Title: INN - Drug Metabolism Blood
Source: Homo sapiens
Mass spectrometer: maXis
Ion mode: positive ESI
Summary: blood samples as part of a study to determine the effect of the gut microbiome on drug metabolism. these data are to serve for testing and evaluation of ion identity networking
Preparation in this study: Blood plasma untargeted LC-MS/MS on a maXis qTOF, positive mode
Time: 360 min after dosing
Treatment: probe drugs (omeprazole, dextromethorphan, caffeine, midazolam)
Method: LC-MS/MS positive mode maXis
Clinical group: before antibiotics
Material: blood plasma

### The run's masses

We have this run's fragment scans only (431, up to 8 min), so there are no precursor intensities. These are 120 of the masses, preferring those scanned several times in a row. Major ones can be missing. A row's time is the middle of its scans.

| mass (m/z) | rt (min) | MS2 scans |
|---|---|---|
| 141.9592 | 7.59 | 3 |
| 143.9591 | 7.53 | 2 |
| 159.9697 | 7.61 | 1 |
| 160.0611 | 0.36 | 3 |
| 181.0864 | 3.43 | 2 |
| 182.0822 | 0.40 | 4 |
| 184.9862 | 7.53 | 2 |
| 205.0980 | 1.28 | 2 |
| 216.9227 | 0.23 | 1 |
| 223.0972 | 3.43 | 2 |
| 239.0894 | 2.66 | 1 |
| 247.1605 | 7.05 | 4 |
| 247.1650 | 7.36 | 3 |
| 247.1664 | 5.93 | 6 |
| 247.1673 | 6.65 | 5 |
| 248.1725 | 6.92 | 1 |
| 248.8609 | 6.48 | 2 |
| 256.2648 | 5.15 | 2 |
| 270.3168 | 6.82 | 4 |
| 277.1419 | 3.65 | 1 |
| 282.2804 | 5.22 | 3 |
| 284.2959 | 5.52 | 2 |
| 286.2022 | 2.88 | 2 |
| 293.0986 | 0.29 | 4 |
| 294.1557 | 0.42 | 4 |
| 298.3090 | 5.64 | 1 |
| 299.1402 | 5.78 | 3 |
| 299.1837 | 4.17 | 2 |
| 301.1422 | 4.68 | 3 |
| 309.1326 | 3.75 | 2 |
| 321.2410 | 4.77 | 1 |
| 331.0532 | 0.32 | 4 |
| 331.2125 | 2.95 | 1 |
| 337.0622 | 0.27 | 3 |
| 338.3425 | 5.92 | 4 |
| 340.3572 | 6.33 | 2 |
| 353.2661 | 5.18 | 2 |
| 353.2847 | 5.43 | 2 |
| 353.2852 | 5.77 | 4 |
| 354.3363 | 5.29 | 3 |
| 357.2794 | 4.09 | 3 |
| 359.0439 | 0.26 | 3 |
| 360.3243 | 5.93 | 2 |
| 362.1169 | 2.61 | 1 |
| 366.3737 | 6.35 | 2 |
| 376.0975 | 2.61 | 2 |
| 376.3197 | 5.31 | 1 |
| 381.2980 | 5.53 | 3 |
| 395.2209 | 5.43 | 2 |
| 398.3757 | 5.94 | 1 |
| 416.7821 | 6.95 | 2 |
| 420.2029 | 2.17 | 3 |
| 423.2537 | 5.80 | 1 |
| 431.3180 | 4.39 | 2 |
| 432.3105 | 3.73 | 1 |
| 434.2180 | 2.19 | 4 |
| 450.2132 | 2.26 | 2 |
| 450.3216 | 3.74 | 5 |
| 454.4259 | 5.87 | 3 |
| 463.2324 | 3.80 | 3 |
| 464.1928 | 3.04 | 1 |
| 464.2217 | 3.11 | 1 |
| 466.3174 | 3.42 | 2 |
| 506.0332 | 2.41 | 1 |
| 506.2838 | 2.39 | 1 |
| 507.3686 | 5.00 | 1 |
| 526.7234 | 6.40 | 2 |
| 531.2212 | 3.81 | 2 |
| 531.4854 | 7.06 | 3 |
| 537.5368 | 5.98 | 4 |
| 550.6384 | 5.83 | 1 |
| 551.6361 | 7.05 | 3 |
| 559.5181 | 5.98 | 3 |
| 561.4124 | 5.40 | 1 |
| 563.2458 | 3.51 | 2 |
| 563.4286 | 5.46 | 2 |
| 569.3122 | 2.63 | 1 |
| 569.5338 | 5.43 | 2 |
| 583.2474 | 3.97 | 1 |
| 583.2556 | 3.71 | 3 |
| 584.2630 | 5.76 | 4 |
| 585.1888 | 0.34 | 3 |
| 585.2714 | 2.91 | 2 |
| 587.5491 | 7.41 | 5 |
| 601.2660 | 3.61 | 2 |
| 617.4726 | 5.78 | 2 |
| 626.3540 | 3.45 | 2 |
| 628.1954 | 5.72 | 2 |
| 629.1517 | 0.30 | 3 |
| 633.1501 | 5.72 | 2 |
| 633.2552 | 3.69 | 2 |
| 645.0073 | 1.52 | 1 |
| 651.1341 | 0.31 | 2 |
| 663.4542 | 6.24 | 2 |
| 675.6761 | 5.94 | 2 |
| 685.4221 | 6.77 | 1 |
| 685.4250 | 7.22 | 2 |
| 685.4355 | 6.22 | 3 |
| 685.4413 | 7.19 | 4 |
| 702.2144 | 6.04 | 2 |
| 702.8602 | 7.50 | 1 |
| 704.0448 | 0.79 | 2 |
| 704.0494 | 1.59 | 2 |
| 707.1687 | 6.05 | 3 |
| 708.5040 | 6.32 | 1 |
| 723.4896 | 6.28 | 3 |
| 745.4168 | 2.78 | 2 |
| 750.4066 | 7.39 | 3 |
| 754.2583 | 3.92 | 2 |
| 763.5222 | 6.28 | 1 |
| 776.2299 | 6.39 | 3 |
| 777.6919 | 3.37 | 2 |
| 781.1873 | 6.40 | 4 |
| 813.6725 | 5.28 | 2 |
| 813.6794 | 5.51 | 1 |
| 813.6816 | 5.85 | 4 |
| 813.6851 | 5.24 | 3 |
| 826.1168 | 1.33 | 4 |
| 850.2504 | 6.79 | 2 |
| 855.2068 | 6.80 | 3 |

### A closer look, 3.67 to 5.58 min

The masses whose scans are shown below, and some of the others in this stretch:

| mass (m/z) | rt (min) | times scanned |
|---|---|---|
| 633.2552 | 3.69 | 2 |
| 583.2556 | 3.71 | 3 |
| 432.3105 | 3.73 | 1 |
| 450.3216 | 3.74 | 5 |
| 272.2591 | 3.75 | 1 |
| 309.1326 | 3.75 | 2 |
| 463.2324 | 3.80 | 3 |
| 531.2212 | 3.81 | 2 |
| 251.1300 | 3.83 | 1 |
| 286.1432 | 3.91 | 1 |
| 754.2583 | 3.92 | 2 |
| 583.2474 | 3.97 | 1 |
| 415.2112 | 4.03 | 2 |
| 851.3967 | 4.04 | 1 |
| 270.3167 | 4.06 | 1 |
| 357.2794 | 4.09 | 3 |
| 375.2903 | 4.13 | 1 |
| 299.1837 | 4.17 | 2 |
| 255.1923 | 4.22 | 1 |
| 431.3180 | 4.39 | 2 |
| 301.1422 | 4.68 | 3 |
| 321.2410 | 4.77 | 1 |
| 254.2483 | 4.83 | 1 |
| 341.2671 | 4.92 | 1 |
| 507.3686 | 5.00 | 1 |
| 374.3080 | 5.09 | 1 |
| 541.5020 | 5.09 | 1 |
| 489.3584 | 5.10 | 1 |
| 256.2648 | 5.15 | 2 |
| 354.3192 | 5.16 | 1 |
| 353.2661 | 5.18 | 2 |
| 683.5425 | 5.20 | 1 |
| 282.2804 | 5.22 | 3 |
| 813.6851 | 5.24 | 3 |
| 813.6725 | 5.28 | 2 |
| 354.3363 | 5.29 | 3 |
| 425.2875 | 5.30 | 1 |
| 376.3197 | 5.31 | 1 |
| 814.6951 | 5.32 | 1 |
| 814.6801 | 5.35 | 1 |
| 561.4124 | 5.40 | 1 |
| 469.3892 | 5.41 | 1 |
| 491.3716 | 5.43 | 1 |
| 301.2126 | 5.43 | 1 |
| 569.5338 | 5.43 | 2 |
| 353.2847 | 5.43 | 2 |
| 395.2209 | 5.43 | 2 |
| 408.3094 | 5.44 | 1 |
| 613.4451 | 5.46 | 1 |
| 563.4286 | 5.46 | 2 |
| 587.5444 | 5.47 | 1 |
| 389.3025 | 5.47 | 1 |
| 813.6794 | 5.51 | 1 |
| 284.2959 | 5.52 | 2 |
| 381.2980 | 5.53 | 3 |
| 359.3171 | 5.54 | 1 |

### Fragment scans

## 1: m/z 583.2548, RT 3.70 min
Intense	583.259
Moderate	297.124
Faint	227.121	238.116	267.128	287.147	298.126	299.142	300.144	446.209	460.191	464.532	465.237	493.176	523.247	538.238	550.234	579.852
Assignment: Tentative composition C33H35N4O6+.
Peak formulas, by exact mass: 227.121: C7H19N2O6+ | 267.128: C8H19N4O6+ | 300.144: C14H22NO6+ | 493.176: C30H25N2O5+ | 538.238: C32H32N3O5+ | 583.259: C33H35N4O6+ precursor
Candidates for C33H34N4O6 [M+H]+, with the chance of each: C=CC1=C(C)C(=O)NC1=Cc1[nH]c(Cc2[nH]c3c(c2CCC(=O)O)C(C)C2=C(C=C)C(=O)NC2=C3)c(CCC(=O)O)c1C, p=0.16 | C=Cc1c(C=C2NC(=O)C(CCC(=O)O)=C2C)[nH]c(C=c2[nH]c(=CC3=NC(=O)C(CCC(=O)O)=C3C)c(C)c2C=C)c1C, p=0.03 | none of these, p=0.81

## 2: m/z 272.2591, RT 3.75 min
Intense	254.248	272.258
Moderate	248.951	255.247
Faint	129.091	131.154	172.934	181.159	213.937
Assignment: Tentative composition C16H34NO2+.
Peak formulas, by exact mass: 129.091: C7H13O2+ | 254.248: C16H32NO+ | 272.258: C16H34NO2+ precursor
Candidates for C16H33NO2 [M+H]+, with the chance of each: 3-dehydrohexadecasphinganine, CCCCCCCCCCCCCC(=O)C(N)CO, p=0.09 | none of these, p=0.91

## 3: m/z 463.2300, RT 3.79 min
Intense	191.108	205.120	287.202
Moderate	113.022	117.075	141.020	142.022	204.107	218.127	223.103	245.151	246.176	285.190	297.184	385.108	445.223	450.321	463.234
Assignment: Tentative composition C25H35O8+. This scan alone may not settle the call.
Peak formulas, by exact mass: 113.022: C5H5O3+ | 141.020: C6H5O4+ | 191.108: C12H15O2+ | 205.120: C13H17O2+ | 245.151: C16H21O2+ | 287.202: C19H27O2+ | 297.184: C20H25O2+ | 445.223: C25H33O7+ | 463.234: C25H35O8+ precursor

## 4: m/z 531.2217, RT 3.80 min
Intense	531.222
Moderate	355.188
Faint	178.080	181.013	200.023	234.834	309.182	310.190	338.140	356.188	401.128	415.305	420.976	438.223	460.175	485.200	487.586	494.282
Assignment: Ion formula C26H36NaO10+; adduct and structure open. This scan alone may not settle the call.
Peak formulas, by exact mass: 181.013: C8H5O5+ | 355.188: C20H28NaO4+ | 531.222: C26H36NaO10+ precursor

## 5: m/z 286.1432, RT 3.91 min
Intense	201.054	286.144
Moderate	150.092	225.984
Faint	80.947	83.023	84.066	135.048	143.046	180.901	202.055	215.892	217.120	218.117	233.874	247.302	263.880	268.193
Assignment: [M+H]+ of C17H19NO3; a weak lead is Piperine, O=C(C=CC=Cc1ccc2c(c1)OCO2)N1CCCCC1 or something close to it. Class: Benzodioxoles.
Peak formulas, by exact mass: 150.092: C9H12NO+ | 201.054: C12H9O3+ | 217.120: C14H17O2+ | 218.117: C13H16NO2+ | 286.144: C17H20NO3+ precursor
Candidates for C17H19NO3 [M+H]+, with the chance of each: Piperine, O=C(C=CC=Cc1ccc2c(c1)OCO2)N1CCCCC1, p=0.33 | none of these, p=0.67

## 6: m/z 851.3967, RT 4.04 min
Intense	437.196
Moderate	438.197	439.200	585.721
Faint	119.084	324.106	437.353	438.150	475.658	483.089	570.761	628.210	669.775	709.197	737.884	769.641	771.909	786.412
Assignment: Tentative composition C48H60NaO12+. This scan alone may not settle the call.

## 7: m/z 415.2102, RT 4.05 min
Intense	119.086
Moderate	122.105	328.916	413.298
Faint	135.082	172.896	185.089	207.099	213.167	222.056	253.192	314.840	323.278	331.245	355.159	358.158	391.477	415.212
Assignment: Likely formula C24H30O6 ([M+H]+, ion C24H31O6+). This scan alone may not settle the call.
Peak formulas, by exact mass: 119.086: C9H11+ | 135.082: C9H11O+ | 207.099: C12H15O3+ | 253.192: C19H25+ | 415.212: C24H31O6+ precursor

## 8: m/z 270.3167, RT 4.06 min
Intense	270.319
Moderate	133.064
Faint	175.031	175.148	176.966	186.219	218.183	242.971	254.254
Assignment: Ion formula C18H40N+; adduct and structure open. This scan alone may not settle the call.

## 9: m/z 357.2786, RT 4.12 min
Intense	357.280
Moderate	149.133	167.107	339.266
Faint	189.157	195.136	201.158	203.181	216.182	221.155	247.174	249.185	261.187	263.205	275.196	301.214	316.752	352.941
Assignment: Tentative composition C24H37O2+.
Peak formulas, by exact mass: 149.133: C11H17+ | 167.107: C10H15O2+ | 195.136: C12H19O2+ | 203.181: C15H23+ | 221.155: C14H21O2+ | 249.185: C16H25O2+ | 261.187: C17H25O2+ | 301.214: C20H29O2+ | 339.266: C24H35O+ | 357.280: C24H37O2+ precursor

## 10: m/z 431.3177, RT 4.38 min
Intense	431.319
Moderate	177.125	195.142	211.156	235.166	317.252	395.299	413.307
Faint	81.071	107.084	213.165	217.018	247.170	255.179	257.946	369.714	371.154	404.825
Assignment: Ion formula C27H43O4+; adduct and structure open. This scan alone may not settle the call.

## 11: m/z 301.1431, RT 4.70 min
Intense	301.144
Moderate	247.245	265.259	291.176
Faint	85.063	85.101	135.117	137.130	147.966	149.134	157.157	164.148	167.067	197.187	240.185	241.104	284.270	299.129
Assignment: Tentative composition C16H22NaO4+. This scan alone may not settle the call.

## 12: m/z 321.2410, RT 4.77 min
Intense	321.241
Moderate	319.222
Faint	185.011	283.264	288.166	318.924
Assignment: Ion formula C20H33O3+; adduct and structure open. This scan alone may not settle the call.

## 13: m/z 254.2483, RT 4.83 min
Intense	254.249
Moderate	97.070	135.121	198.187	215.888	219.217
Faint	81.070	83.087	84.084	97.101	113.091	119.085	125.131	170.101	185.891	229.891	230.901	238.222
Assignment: Tentative composition C16H32NO+.

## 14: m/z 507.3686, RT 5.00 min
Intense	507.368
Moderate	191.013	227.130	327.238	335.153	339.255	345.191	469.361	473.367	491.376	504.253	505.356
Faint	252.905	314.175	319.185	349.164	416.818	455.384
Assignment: Tentative composition C28H52NaO6+. This scan alone may not settle the call.

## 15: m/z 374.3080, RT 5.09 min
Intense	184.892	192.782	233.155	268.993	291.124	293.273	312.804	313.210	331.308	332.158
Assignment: Tentative composition C22H41NNaO2+. This ion alone may not settle the call.

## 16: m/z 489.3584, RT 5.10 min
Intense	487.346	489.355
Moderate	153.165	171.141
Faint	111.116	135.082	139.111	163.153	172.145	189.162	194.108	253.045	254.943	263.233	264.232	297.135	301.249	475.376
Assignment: Ion formula C30H49O5+; adduct and structure open. This scan alone may not settle the call.

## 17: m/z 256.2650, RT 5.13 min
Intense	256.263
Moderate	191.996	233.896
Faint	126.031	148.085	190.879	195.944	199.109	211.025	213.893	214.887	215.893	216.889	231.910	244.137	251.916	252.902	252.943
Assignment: Tentative composition C16H34NO+. This scan alone may not settle the call.

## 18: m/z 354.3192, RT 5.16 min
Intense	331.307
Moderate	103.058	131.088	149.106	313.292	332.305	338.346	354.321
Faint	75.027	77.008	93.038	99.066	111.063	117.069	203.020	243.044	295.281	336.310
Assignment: Not annotated.

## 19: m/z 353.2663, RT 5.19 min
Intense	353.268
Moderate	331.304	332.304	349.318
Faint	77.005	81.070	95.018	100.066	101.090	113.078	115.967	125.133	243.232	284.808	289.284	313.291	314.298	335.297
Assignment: Ion formula C19H38NaO4+; adduct and structure open. This ion alone may not settle the call.

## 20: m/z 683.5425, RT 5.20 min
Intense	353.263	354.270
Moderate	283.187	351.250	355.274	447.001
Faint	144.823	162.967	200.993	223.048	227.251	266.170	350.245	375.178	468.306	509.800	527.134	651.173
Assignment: Tentative composition C38H76NaO8+. This scan alone may not settle the call.
Peak formulas, by exact mass: 283.187: C14H28NaO4+ | 353.263: C19H38NaO4+

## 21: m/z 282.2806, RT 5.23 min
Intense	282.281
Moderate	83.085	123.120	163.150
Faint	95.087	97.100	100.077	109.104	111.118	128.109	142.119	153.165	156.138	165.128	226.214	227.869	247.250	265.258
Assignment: Tentative composition C18H36NO+.

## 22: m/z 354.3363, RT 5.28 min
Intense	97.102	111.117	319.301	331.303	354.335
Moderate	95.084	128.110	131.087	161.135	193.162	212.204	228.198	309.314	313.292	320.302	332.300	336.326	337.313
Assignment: Tentative composition C22H44NO2+.
Peak formulas, by exact mass: 95.084: C7H11+ | 97.102: C7H13+ | 111.117: C8H15+ | 131.087: C10H11+ | 228.198: C13H26NO2+ | 309.314: C21H41O+ | 319.301: C22H39O+ | 336.326: C22H42NO+ | 337.313: C22H41O2+ | 354.335: C22H44NO2+ precursor

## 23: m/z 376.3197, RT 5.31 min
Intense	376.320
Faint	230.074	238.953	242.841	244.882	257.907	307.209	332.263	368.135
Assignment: Tentative composition C24H42NO2+. This scan alone may not settle the call.

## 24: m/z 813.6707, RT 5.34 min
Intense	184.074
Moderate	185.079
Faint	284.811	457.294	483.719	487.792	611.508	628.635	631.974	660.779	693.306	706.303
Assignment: Tentatively the lipid SM 42:3;O2 (C47H91N2O6P, [M+H]+). The selected precursor is its M+2 isotope peak.

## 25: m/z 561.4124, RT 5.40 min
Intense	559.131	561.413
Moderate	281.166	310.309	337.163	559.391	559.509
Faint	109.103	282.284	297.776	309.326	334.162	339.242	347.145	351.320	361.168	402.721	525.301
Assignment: Tentative composition C32H58NaO6+. This scan alone may not settle the call.

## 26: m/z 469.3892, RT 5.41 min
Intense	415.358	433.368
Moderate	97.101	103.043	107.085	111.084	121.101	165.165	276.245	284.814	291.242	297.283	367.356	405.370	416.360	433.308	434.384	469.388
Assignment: Tentative composition C28H53O5+.
Peak formulas, by exact mass: 97.101: C7H13+ | 107.085: C8H11+ | 121.101: C9H13+ | 165.165: C12H21+ | 367.356: C24H47O2+ | 405.370: C27H49O2+ | 415.358: C28H47O2+ | 433.368: C28H49O3+ | 469.388: C28H53O5+ precursor
Candidates for C28H52O5 [M+H]+, with the chance of each: CC(CCCC(C)(O)CCCC(C)C(=O)O)CCCC1(C)CCC2CC(O)C(C)C(C)C2O1, p=0.07 | CC(CCCC(C)(O)CCCC(C)(O)CCCC(C)C(=O)O)CCC1=CC(O)C(C)C(C)C1, p=0.03 | none of these, p=0.90

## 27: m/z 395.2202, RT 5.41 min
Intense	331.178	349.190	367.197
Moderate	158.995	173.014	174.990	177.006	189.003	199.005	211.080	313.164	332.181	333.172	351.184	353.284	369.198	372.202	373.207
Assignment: Reads as iron adduct ion (FeC17H38N3O2Na+).

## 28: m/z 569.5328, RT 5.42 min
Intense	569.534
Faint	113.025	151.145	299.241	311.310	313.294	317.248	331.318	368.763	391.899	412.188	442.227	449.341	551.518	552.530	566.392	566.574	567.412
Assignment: Neutral losses: H2O to 551.518. Low-mass fragments fit 113.025 C5H5O3+.

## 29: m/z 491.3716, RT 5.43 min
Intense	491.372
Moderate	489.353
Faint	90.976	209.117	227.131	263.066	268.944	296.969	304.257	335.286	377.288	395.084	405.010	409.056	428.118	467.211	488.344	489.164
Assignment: Tentative composition C30H51O5+. This scan alone may not settle the call.

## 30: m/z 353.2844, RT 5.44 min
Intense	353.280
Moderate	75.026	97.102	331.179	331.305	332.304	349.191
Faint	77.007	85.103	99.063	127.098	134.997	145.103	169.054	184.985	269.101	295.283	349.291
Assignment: Low-mass fragments fit 97.102 C7H13+, 85.103 C6H13+.

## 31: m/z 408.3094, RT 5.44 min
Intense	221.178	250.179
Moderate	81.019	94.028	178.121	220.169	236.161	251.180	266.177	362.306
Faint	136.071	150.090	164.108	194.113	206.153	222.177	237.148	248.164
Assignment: Ranked ion formulas (unconfirmed): C24H42NO4+, score 0.86. Top candidate: [M+H]+ of C24H41NO4. Assuming C24H42NO4+: peaks explained: 362.306 C23H40NO2+, 266.177 C15H24NO3+, 250.179 C15H24NO2+, 248.164 C15H22NO2+, 237.148 C14H21O3+, 220.169 C14H22NO+, 206.153 C13H20NO+, 178.121 C11H16NO+, 164.108 C10H14NO+, 150.090 C9H12NO+, 94.028 C5H4NO+. Neutral losses: CH2O2 to 362.306.

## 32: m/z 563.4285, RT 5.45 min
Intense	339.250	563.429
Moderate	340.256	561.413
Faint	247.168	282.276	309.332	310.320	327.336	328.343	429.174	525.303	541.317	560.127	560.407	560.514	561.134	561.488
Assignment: Likely formula C32H60O6 ([M+Na]+, ion C32H60NaO6+).

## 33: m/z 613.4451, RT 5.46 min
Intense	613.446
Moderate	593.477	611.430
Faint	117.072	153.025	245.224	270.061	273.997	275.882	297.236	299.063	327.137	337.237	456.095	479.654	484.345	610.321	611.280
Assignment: Tentative composition C38H61O6+. This scan alone may not settle the call.

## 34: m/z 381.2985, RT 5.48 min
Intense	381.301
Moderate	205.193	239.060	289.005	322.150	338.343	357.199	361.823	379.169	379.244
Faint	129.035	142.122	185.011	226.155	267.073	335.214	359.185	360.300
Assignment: Ion formula C21H42NaO4+; adduct and structure open. This ion alone may not settle the call.

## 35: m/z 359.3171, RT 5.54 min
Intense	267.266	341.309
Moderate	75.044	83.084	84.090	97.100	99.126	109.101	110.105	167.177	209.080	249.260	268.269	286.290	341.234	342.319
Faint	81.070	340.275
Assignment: Tentatively the lipid MG 18:0 (C21H42O4, [M+H]+).
Peak formulas, by exact mass: 75.044: C3H7O2+ | 81.070: C6H9+ | 83.084: C6H11+ | 97.100: C7H13+ | 109.101: C8H13+ | 249.260: C18H33+ | 267.266: C18H35O+ | 341.309: C21H41O3+

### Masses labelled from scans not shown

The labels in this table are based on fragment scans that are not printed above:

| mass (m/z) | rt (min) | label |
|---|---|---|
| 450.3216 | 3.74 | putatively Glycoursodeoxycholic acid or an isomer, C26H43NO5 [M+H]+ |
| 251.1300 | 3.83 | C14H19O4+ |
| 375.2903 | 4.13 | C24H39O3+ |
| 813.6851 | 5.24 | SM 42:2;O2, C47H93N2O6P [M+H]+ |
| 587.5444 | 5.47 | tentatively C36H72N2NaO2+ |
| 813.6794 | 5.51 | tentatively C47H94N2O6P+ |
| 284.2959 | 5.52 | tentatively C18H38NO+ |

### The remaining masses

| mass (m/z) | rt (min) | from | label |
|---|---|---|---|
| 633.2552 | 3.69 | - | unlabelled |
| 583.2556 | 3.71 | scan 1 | tentatively C33H35N4O6+ |
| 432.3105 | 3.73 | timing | probably [M+H-H2O]+ of the molecule that gives 450.3216 (putatively Glycoursodeoxycholic acid or an isomer) |
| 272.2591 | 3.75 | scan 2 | tentatively C16H34NO2+ |
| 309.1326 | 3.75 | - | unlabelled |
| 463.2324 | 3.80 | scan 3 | tentatively C25H35O8+ |
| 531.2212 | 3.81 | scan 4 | probably C26H36NaO10+ |
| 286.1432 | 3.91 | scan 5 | tentatively Piperine or an isomer, C17H19NO3 [M+H]+ |
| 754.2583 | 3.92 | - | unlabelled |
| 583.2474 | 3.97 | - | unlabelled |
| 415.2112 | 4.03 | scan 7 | probably C24H30O6 [M+H]+ |
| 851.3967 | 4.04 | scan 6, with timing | probably [2M+Na]+ of the molecule that gives 415.2112 (C24H30O6) |
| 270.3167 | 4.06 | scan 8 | probably C18H40N+ |
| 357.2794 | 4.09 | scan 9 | tentatively C24H37O2+ |
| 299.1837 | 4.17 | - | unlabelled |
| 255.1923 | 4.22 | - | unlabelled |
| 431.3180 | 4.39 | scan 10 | probably C27H43O4+ |
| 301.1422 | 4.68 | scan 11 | tentatively C16H22NaO4+ |
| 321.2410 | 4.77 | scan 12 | probably C20H33O3+ |
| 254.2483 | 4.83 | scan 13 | tentatively C16H32NO+ |
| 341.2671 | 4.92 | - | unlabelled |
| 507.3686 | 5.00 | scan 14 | tentatively C28H52NaO6+ |
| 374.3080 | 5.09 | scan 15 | tentatively C22H41NNaO2+ |
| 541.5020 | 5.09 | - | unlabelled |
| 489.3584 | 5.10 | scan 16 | probably C30H49O5+ |
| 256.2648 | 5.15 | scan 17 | tentatively C16H34NO+ |
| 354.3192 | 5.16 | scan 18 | unlabelled |
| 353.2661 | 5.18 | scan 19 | probably C19H38NaO4+ |
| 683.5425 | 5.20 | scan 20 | tentatively C38H76NaO8+ |
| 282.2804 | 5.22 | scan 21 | tentatively C18H36NO+ |
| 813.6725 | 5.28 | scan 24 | perhaps an isotope peak of C47H92N2O6P+ |
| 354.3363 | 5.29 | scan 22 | tentatively C22H44NO2+ |
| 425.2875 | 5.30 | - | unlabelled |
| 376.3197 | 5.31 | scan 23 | tentatively C24H42NO2+ |
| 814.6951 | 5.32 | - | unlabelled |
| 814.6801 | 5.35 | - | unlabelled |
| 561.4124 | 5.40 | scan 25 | tentatively C32H58NaO6+ |
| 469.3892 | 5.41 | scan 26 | tentatively C28H53O5+ |
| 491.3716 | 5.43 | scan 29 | tentatively C30H51O5+ |
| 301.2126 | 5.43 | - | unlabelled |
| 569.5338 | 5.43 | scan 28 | unlabelled |
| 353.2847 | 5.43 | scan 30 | unlabelled |
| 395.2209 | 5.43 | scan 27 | probably an iron adduct ion |
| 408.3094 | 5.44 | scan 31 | unlabelled |
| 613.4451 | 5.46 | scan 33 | tentatively C38H61O6+ |
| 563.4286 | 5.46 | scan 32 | probably C32H60O6 [M+Na]+ |
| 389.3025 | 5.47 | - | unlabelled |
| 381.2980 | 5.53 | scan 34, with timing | probably [M+Na]+ of the molecule that gives 359.3171 (tentatively MG 18:0) |
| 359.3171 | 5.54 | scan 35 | tentatively MG 18:0, C21H42O4 [M+H]+ |

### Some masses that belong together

- At 3.74 min, 2 masses probably come from one molecule, putatively Glycoursodeoxycholic acid or an isomer (C26H43NO5): 450.3216 [M+H]+ and 432.3105 [M+H-H2O]+.
- At 4.03 min, 2 masses probably come from one molecule, C24H30O6: 415.2112 [M+H]+ and 851.3967 [2M+Na]+.
- At 5.54 min, 2 masses probably come from one molecule, tentatively MG 18:0 (C21H42O4): 359.3171 [M+H]+ and 381.2980 [M+Na]+.